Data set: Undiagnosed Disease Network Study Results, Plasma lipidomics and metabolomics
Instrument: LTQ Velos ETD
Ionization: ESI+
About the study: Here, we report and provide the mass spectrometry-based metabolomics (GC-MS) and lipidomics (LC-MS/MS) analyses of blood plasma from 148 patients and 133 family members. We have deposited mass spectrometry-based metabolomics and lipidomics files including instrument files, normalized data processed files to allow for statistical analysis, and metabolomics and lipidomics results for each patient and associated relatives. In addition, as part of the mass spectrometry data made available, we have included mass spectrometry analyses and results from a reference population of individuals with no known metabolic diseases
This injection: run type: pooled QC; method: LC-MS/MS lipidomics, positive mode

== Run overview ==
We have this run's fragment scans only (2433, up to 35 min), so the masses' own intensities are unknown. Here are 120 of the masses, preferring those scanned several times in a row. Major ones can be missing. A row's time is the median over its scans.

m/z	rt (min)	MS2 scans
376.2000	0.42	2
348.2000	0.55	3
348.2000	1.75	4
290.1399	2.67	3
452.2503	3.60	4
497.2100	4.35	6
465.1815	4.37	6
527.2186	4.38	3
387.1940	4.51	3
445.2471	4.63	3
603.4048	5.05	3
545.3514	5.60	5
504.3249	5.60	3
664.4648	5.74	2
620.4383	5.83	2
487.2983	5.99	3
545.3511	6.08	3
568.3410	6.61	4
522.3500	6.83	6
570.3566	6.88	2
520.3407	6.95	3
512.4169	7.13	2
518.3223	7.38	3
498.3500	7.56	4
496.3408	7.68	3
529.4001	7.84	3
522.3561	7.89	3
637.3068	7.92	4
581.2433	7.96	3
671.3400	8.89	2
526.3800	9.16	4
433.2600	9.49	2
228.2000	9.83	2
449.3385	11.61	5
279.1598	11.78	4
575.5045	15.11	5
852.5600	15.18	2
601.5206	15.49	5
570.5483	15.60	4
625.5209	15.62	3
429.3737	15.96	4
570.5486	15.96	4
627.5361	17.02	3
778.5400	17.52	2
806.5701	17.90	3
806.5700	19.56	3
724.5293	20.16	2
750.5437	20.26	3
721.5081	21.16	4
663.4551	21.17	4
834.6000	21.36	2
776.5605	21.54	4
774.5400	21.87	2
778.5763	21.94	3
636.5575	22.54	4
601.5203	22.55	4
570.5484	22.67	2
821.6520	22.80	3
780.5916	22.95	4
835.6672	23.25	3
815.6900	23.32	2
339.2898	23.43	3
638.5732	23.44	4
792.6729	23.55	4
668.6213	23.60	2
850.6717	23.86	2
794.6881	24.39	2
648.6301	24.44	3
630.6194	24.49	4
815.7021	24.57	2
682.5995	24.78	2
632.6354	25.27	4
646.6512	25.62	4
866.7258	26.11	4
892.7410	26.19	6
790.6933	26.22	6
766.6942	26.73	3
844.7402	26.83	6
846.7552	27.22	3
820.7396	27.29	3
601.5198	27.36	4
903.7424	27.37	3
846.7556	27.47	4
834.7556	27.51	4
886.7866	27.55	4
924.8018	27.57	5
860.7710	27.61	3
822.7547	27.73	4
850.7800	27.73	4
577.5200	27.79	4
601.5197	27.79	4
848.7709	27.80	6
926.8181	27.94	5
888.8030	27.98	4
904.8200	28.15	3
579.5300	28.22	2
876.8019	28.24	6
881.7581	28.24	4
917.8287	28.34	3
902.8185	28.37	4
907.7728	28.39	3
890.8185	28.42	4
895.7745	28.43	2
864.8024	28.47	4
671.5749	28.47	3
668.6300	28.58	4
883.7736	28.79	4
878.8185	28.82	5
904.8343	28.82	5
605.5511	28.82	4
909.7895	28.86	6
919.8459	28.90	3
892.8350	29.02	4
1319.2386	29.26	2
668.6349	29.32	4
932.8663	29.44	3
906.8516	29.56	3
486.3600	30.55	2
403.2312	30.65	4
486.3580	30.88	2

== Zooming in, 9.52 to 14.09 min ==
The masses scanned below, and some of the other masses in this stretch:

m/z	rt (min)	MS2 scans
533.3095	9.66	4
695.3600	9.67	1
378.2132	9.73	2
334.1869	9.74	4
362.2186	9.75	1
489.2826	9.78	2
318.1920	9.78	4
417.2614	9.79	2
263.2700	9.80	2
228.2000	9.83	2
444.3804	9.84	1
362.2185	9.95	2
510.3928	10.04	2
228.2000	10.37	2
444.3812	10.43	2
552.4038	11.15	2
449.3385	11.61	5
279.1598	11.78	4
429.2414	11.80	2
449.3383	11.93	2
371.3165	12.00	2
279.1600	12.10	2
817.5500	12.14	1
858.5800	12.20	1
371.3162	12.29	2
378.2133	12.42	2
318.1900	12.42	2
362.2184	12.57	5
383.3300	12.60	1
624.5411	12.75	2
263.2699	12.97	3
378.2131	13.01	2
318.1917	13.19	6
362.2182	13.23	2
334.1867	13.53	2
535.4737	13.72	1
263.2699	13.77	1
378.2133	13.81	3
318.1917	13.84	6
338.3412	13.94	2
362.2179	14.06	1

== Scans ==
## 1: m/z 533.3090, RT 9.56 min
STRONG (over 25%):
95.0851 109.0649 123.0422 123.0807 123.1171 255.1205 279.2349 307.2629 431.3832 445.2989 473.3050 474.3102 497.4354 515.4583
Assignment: Ion formula probably C30H45O8+. This scan alone may not settle the call.

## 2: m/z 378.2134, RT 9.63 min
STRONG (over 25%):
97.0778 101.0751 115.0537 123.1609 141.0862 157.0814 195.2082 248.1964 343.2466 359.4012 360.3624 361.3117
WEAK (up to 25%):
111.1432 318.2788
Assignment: Ion formula probably C17H32NO8+. This scan alone may not settle the call.

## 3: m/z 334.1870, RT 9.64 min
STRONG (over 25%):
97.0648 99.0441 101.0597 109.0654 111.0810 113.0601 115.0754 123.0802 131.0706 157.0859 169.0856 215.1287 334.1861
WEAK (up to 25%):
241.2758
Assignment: Ion formula probably C15H28NO7+. This spectrum alone may not be enough to confirm it. (p = 0.79).
Annotated peaks: 97.0648 C6H9O+; 99.0441 C5H7O2+; 101.0597 C5H9O2+; 109.0654 C7H9O+; 111.0810 C7H11O+; 113.0601 C6H9O2+; 115.0754 C6H11O2+; 123.0802 C8H11O+; 131.0706 C6H11O3+; 157.0859 C8H13O3+; 169.0856 C9H13O3+; 215.1287 C11H19O4+; 334.1861 precursor

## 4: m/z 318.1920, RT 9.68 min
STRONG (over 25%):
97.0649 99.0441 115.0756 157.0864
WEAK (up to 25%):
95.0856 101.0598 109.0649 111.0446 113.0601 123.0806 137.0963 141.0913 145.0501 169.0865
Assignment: Ion C15H28NO6+, likely [M+NH4]+ of C15H24O6; structure open. (p = 0.88).
Annotated peaks: 95.0856 C7H11+; 97.0649 C6H9O+; 99.0441 C5H7O2+; 101.0598 C5H9O2+; 109.0649 C7H9O+; 111.0446 C6H7O2+; 113.0601 C6H9O2+; 115.0756 C6H11O2+; 123.0806 C8H11O+; 137.0963 C9H13O+; 141.0913 C8H13O2+; 145.0501 C6H9O4+; 157.0864 C8H13O3+; 169.0865 C9H13O3+
Structure candidates for C15H24O6 [M+NH4]+, most likely first: 11% CC=COC1C(C2COC(C)(C)O2)OC2OC(C)(C)OC21; 89% something else

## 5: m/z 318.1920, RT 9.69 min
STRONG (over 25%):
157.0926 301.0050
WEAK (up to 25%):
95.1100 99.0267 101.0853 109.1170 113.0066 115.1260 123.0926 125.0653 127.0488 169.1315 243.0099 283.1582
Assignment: Composition C15H28NO6+; not identified further. This scan alone may not settle the call. Some main peaks are unassigned, so the spectrum may be mixed.

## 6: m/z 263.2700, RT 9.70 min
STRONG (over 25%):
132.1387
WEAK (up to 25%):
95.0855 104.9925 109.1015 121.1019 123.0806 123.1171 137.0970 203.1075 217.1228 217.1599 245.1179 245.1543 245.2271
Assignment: Ion formula probably C14H35N2O2+. (p = 0.74).
Annotated peaks: 132.1387 C7H18NO+

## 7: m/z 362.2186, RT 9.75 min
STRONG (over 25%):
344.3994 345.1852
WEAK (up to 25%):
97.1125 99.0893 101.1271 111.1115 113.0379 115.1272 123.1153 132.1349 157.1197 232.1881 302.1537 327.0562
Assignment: Ion formula probably C17H32NO7+. This scan alone may not settle the call.

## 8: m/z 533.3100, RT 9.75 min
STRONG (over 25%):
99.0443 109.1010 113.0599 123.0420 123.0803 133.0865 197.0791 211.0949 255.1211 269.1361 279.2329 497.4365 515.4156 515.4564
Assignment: Ion formula probably C28H46NaO8+. (p = 0.52).
Annotated peaks: 99.0443 C5H7O2+; 109.1010 C8H13+; 113.0599 C6H9O2+; 123.0420 C5H8NaO2+; 123.0803 C8H11O+; 197.0791 C8H14NaO4+; 211.0949 C9H16NaO4+; 255.1211 C11H20NaO5+; 269.1361 C12H22NaO5+; 279.2329 C18H31O2+

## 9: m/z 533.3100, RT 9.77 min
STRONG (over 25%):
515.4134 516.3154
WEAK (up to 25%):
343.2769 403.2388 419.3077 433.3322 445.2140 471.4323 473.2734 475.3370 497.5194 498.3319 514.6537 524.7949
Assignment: Ion formula probably C30H45O8+. This scan alone may not settle the call. Some main peaks are unassigned, so the spectrum may be mixed.

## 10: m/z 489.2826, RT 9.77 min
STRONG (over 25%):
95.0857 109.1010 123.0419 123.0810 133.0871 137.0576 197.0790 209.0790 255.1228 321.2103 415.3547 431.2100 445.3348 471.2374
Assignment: Ion formula probably C26H42NaO7+. This scan alone may not settle the call.

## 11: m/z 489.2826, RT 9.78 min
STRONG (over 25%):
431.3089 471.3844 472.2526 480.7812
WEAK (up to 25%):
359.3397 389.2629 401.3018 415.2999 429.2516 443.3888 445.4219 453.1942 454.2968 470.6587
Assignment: Ion formula probably C26H42NaO7+. This scan alone may not settle the call.

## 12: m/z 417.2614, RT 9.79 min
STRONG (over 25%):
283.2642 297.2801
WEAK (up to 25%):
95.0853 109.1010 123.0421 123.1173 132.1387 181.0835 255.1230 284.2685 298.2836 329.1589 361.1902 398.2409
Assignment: Small ions: 132.1387 C7H18NO+, 123.1173 C9H15+, 109.1010 C8H13+, 95.0853 C7H11+. Formula candidates: C23H38NaO5+, score 0.28.

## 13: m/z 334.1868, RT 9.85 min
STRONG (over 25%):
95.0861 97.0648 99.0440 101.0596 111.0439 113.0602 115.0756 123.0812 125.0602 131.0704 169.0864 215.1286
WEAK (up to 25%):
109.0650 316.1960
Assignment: Ion formula probably C15H28NO7+. This spectrum alone may not be enough to confirm it. (p = 0.81).
Annotated peaks: 95.0861 C7H11+; 97.0648 C6H9O+; 99.0440 C5H7O2+; 101.0596 C5H9O2+; 109.0650 C7H9O+; 111.0439 C6H7O2+; 113.0602 C6H9O2+; 115.0756 C6H11O2+; 123.0812 C8H11O+; 125.0602 C7H9O2+; 131.0704 C6H11O3+; 169.0864 C9H13O3+; 215.1286 C11H19O4+

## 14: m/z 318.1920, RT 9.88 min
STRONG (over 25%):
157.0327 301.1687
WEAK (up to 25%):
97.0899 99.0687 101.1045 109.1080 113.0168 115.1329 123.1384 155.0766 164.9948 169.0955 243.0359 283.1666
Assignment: Composition C15H28NO6+; not identified further. This scan alone may not settle the call.

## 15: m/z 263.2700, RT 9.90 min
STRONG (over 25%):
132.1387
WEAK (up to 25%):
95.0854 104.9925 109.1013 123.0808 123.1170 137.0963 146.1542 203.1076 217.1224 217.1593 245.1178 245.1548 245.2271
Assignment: Ion formula probably C14H35N2O2+. (p = 0.74).
Annotated peaks: 132.1387 C7H18NO+

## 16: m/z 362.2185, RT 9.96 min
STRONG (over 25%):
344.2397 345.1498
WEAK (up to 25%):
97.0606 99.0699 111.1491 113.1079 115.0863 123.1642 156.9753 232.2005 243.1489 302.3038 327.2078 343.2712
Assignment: Composition C17H32NO7+; not identified further. This scan alone may not settle the call.

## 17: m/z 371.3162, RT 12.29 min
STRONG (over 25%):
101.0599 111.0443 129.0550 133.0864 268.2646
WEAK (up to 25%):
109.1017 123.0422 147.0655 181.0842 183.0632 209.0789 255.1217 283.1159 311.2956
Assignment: Tentatively Di(2-ethylhexyl) adipate, CCCCC(CC)COC(=O)CCCCC(=O)OCC(CC)CCCC (C22H42O4, [M+H]+). (p = 0.66).
Annotated peaks: 101.0599 C5H9O2+; 109.1017 C8H13+; 111.0443 C6H7O2+; 129.0550 C6H9O3+; 147.0655 C6H11O4+; 311.2956 C20H39O2+ (loss of C2H4O2)
Structure candidates for C22H42O4 [M+H]+, most likely first: 66% Di(2-ethylhexyl) adipate, CCCCC(CC)COC(=O)CCCCC(=O)OCC(CC)CCCC; 11% Dioctyl adipate, CCCCCCCCOC(=O)CCCCC(=O)OCCCCCCCC; 23% something else

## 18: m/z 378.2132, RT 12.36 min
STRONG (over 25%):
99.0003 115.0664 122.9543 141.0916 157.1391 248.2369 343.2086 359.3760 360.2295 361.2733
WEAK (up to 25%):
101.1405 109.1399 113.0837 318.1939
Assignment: Small ions: 141.0916 C8H13O2+.

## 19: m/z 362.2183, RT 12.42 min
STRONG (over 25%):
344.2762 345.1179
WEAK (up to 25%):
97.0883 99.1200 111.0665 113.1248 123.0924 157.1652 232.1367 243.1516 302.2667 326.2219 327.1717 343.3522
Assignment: Composition C17H32NO7+; not identified further. This scan alone may not settle the call.

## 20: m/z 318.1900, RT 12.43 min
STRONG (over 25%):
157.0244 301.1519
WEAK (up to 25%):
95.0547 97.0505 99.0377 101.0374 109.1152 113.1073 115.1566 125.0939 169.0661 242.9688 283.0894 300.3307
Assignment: Composition C15H28NO6+; not identified further. This scan alone may not settle the call.

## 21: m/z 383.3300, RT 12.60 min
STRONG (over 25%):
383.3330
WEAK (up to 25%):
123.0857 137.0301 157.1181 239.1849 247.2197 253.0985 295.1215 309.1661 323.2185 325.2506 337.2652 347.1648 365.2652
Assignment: Ion formula probably C27H43O+. This scan alone may not settle the call.

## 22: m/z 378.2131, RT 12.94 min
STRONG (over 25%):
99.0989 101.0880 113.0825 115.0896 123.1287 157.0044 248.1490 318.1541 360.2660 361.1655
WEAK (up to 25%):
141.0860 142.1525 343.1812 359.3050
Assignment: Composition C17H32NO8+; not identified further. This scan alone may not settle the call.

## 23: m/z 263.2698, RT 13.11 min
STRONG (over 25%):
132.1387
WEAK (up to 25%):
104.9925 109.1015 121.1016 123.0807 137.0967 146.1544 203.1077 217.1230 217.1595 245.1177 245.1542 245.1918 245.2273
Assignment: Ion formula probably C14H35N2O2+. (p = 0.74).
Annotated peaks: 132.1387 C7H18NO+

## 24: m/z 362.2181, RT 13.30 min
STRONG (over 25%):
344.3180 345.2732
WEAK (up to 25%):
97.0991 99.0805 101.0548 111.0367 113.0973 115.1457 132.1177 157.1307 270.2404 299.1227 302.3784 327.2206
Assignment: Composition C17H32NO7+; not identified further. This scan alone may not settle the call.

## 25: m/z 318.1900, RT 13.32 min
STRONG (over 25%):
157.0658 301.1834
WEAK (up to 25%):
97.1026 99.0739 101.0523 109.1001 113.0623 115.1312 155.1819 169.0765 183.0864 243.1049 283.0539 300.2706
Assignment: Composition C15H28NO6+; not identified further. This scan alone may not settle the call. Some main peaks are unassigned, so the spectrum may be mixed.

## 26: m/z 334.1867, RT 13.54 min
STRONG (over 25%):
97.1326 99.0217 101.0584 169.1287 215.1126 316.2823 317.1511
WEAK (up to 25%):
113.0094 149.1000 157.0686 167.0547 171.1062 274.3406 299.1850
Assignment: Unassigned.

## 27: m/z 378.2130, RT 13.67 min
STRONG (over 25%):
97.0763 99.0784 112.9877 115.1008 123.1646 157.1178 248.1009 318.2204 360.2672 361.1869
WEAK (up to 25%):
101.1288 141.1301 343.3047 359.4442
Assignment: Ion formula probably C17H32NO8+. This scan alone may not settle the call. Some main peaks are unassigned, so the spectrum may be mixed.

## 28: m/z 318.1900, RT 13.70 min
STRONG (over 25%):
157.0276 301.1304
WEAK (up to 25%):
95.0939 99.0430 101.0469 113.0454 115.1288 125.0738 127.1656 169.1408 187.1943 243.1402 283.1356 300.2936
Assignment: Composition C15H28NO6+; not identified further. This scan alone may not settle the call. Some main peaks are unassigned, so the spectrum may be mixed.

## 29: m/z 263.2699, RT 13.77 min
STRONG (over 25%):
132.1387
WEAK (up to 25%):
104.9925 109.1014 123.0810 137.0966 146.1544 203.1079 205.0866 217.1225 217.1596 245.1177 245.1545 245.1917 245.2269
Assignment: Ion formula probably C14H35N2O2+. (p = 0.74).
Annotated peaks: 132.1387 C7H18NO+

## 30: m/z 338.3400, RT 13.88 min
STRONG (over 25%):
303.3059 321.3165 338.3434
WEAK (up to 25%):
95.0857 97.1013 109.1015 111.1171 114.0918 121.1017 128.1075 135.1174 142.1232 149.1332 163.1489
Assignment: A weak lead: FA 22:1 amide, C22H43NO, [M+H]+. (p = 0.59).
Annotated peaks: 95.0857 C7H11+; 97.1013 C7H13+; 109.1015 C8H13+; 111.1171 C8H15+; 114.0918 C6H12NO+; 121.1017 C9H13+; 128.1075 C7H14NO+; 135.1174 C10H15+; 142.1232 C8H16NO+; 149.1332 C11H17+; 163.1489 C12H19+; 303.3059 C22H39+ (loss of H2O + NH3); 321.3165 C22H41O+ (loss of NH3); 338.3434 precursor

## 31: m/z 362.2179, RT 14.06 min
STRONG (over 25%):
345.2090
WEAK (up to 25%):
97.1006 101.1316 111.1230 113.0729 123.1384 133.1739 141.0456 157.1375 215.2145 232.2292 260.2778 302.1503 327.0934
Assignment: Ion formula probably C17H32NO7+. This scan alone may not settle the call.

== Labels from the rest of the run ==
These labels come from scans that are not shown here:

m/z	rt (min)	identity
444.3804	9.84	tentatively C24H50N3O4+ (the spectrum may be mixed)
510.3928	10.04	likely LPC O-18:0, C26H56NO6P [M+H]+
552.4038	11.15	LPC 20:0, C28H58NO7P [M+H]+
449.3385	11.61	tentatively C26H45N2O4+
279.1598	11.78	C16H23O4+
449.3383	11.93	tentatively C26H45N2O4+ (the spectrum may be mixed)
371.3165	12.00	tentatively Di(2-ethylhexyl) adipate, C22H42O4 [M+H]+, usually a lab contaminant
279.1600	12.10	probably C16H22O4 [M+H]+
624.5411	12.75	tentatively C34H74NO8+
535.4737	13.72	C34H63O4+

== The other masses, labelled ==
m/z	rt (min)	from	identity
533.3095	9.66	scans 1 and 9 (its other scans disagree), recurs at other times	tentatively C30H45O8+ (perhaps background, or a peak's tail)
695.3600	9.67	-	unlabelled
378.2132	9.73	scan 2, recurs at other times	tentatively C17H32NO8+ (perhaps background, or a peak's tail)
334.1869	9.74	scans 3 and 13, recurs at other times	tentatively C15H28NO7+ (perhaps background, or a peak's tail)
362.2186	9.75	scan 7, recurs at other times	tentatively C17H32NO7+ (perhaps background, or a peak's tail)
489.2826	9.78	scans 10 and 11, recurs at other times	tentatively C26H42NaO7+ (perhaps background, or a peak's tail)
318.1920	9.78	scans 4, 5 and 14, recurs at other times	probably C15H24O6 [M+NH4]+ (perhaps background, or a peak's tail)
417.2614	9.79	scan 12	unlabelled
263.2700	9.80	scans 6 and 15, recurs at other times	tentatively C14H35N2O2+ (perhaps background, or a peak's tail)
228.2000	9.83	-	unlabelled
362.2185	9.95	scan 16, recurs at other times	probably C17H32NO7+ (perhaps background, or a peak's tail)
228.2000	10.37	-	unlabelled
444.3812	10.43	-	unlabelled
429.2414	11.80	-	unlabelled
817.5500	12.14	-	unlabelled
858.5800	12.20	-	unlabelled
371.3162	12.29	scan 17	tentatively Di(2-ethylhexyl) adipate, C22H42O4 [M+H]+, usually a lab contaminant
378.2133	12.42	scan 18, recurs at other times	unlabelled (perhaps background, or a peak's tail)
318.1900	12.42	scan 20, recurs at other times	probably C15H28NO6+ (perhaps background, or a peak's tail)
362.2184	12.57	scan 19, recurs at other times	probably C17H32NO7+ (perhaps background, or a peak's tail)
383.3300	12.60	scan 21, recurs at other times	tentatively C27H43O+ (perhaps background, or a peak's tail)
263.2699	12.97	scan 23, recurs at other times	tentatively C14H35N2O2+ (perhaps background, or a peak's tail)
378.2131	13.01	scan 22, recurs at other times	probably C17H32NO8+ (perhaps background, or a peak's tail)
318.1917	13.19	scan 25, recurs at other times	probably C15H28NO6+ (the spectrum may be mixed) (perhaps background, or a peak's tail)
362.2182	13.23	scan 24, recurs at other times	probably C17H32NO7+ (perhaps background, or a peak's tail)
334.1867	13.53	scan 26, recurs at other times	unlabelled (perhaps background, or a peak's tail)
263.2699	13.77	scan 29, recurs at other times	tentatively C14H35N2O2+ (perhaps background, or a peak's tail)
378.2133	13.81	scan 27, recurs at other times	tentatively C17H32NO8+ (the spectrum may be mixed) (perhaps background, or a peak's tail)
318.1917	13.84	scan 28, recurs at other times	probably C15H28NO6+ (the spectrum may be mixed) (perhaps background, or a peak's tail)
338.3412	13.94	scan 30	tentatively FA 22:1 amide, C22H43NO [M+H]+, usually a lab contaminant
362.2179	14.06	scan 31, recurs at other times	tentatively C17H32NO7+ (perhaps background, or a peak's tail)